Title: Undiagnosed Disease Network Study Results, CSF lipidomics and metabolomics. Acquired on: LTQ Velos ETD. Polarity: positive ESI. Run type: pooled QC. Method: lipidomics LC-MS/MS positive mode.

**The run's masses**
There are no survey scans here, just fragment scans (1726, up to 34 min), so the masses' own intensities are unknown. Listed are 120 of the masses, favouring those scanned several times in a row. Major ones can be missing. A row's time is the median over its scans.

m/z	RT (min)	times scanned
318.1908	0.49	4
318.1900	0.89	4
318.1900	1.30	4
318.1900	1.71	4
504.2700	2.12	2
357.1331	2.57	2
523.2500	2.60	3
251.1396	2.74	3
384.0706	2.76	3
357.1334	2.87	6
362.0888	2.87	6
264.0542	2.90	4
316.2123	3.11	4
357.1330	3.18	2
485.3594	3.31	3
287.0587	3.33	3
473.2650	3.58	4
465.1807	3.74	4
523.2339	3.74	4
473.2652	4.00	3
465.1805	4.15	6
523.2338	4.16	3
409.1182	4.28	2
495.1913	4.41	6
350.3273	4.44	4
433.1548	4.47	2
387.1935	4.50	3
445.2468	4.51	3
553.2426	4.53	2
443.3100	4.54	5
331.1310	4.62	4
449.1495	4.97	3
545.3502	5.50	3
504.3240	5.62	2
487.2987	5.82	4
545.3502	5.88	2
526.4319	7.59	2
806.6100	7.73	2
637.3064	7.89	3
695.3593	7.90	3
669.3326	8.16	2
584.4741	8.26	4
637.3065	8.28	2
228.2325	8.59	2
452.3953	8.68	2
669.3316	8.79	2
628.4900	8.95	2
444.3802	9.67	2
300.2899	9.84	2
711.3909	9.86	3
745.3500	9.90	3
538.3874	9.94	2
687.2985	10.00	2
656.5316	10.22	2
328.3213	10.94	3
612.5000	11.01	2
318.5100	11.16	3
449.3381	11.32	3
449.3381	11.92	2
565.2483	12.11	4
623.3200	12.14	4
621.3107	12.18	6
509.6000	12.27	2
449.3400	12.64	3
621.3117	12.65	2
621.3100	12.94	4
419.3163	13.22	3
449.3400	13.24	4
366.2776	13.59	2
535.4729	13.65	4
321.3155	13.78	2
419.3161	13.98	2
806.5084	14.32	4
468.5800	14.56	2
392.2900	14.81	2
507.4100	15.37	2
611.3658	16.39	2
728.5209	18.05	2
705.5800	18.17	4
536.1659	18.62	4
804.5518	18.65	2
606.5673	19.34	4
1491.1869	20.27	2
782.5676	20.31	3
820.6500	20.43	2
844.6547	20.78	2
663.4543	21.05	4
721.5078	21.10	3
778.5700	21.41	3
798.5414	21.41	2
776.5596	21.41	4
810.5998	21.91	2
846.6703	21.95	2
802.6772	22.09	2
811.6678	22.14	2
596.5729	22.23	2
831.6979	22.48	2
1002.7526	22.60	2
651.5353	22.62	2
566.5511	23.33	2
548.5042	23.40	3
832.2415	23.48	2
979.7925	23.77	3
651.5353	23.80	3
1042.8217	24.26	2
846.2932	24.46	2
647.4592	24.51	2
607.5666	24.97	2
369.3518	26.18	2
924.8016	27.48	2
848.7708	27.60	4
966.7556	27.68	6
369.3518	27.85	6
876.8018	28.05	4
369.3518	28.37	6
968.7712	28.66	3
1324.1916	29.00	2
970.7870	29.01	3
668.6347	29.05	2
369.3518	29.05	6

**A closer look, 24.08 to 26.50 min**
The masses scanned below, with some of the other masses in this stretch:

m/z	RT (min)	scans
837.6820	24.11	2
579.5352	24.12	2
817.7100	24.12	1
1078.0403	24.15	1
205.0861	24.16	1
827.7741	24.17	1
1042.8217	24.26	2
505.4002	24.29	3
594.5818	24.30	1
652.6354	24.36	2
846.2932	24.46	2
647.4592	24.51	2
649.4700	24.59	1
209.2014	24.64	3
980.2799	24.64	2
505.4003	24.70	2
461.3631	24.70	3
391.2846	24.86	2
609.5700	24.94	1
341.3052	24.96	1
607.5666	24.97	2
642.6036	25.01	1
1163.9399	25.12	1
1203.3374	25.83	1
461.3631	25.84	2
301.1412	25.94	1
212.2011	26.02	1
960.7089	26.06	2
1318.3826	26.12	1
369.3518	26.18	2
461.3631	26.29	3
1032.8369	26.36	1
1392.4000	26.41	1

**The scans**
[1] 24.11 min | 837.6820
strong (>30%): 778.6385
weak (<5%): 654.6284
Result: Ion formula C47H95N2NaO6P+; adduct and structure open. Another ion of the same compound would help confirm this.

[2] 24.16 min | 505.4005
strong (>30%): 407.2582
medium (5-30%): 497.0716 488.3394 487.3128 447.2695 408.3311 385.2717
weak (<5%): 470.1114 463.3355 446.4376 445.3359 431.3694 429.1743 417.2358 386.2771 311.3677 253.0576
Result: Ion formula probably C30H53N2O4+. A better scan would help confirm this. Some main peaks are unassigned, so the spectrum may be mixed.

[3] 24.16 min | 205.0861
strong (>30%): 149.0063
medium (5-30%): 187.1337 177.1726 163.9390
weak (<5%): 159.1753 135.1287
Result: Ion formula probably C12H13O3+. Some main peaks are unassigned, so the spectrum may be mixed.

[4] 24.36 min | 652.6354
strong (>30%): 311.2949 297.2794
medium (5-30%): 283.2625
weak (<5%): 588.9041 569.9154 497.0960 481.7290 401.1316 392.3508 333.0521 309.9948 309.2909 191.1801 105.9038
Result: Tentative formulas, best first: C40H82N3O3+, score 0.15.

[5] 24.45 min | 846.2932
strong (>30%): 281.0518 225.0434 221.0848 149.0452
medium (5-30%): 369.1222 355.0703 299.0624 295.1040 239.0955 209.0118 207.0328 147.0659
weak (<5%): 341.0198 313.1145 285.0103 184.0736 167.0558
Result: Low-mass fragments fit 149.0452 C5H9O5+, 147.0659 C6H11O4+.

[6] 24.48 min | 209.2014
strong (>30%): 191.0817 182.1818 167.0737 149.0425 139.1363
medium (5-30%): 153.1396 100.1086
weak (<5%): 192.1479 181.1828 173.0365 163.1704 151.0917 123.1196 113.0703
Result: Mass differences fit C4H8 to 153.1396. Ion formula C13H25N2+; adduct and structure open. A better scan would help confirm this. Some main peaks are unassigned, so the spectrum may be mixed.

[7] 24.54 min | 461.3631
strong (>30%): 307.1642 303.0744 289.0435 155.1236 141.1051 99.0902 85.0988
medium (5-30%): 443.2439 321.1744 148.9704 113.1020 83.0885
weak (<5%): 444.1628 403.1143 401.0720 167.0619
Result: Ion formula C29H49O4+; adduct and structure open. A better scan would help confirm this. Some main peaks are unassigned, so the spectrum may be mixed.

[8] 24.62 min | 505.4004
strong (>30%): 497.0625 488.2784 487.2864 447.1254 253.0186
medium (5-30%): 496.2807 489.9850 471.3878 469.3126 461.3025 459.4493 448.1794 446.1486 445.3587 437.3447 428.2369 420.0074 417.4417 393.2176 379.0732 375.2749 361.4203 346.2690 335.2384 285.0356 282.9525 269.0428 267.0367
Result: Ion formula probably C30H53N2O4+. A better scan would help confirm this.

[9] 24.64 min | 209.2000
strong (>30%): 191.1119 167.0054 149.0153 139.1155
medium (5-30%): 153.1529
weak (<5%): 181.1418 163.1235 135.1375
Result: Likely siloxane background ion. A better scan would help confirm this.

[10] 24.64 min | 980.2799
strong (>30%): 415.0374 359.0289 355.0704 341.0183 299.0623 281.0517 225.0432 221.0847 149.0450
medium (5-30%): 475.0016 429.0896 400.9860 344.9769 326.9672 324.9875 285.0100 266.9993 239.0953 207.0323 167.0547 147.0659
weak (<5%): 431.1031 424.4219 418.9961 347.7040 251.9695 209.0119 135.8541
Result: Low-mass fragments fit 149.0450 C5H9O5+, 147.0659 C6H11O4+.

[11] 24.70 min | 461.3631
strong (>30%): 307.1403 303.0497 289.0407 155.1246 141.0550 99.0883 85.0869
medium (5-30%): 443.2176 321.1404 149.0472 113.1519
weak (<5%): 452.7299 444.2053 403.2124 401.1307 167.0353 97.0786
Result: Ion formula C29H49O4+; adduct and structure open. A better scan would help confirm this. Some main peaks are unassigned, so the spectrum may be mixed.

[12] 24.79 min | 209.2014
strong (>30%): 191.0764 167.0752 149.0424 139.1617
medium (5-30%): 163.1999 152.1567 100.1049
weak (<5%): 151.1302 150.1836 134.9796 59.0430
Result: Likely siloxane background ion. A better scan would help confirm this.

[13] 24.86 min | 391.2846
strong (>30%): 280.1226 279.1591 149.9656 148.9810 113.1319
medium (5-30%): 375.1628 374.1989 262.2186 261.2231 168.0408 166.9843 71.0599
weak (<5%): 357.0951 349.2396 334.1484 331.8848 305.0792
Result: Ion C24H39O4+, likely [M+H]+ of C24H38O4; structure open. Some main peaks are unassigned, so the spectrum may be mixed.

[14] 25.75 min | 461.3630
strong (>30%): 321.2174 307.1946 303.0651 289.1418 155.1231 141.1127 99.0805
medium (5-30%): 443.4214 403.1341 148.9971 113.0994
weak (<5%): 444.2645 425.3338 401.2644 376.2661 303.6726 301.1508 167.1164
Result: Ion formula C29H49O4+; adduct and structure open. A better scan would help confirm this. Some main peaks are unassigned, so the spectrum may be mixed.

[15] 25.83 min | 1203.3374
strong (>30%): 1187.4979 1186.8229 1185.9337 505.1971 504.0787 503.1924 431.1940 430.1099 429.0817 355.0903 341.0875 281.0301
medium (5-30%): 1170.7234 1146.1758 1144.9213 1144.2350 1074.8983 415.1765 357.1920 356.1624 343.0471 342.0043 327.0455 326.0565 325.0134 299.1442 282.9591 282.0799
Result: Likely siloxane background ion. A better scan would help confirm this.

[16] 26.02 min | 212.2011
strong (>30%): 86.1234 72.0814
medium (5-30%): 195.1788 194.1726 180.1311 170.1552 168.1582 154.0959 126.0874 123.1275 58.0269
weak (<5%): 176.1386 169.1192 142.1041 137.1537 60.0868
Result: Ion formula probably C13H26NO+. Some main peaks are unassigned, so the spectrum may be mixed.

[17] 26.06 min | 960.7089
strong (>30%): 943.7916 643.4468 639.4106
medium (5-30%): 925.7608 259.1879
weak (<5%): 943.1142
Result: Ion formula probably C63H94NO6+. A better scan would help confirm this.

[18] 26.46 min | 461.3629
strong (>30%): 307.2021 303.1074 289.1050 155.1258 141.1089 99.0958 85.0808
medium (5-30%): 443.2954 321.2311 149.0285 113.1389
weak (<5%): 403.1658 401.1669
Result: Ion formula C29H49O4+; adduct and structure open. A better scan would help confirm this. Some main peaks are unassigned, so the spectrum may be mixed.

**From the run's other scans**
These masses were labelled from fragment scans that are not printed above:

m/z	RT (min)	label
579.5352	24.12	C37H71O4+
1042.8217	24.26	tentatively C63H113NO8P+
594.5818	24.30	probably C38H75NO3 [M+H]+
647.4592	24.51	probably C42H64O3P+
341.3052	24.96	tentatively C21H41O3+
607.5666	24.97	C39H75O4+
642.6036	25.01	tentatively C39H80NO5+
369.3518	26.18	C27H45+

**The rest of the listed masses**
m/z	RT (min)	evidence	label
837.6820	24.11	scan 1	probably C47H95N2NaO6P+
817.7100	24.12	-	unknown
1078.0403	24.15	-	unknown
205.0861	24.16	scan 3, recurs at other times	tentatively C12H13O3+ (the spectrum may be mixed) (perhaps background, or a peak's tail)
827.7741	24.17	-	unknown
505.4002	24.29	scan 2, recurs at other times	tentatively C30H53N2O4+ (the spectrum may be mixed) (perhaps background, or a peak's tail)
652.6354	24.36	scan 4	unknown
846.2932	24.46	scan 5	unknown
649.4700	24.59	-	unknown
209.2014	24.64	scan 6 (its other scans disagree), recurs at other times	probably C13H25N2+ (the spectrum may be mixed) (perhaps background, or a peak's tail)
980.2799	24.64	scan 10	unknown
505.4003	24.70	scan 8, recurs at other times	tentatively C30H53N2O4+ (perhaps background, or a peak's tail)
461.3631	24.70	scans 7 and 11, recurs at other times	probably C29H49O4+ (the spectrum may be mixed) (perhaps background, or a peak's tail)
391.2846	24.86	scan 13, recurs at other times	probably C24H38O4 [M+H]+ (the spectrum may be mixed) (perhaps background, or a peak's tail)
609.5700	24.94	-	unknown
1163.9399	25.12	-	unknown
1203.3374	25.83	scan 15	probably a siloxane background ion
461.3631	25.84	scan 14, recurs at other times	probably C29H49O4+ (the spectrum may be mixed) (perhaps background, or a peak's tail)
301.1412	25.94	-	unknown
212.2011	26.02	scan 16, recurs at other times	tentatively C13H26NO+ (the spectrum may be mixed) (perhaps background, or a peak's tail)
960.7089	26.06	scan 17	tentatively C63H94NO6+
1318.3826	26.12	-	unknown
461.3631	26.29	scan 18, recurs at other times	probably C29H49O4+ (the spectrum may be mixed) (perhaps background, or a peak's tail)
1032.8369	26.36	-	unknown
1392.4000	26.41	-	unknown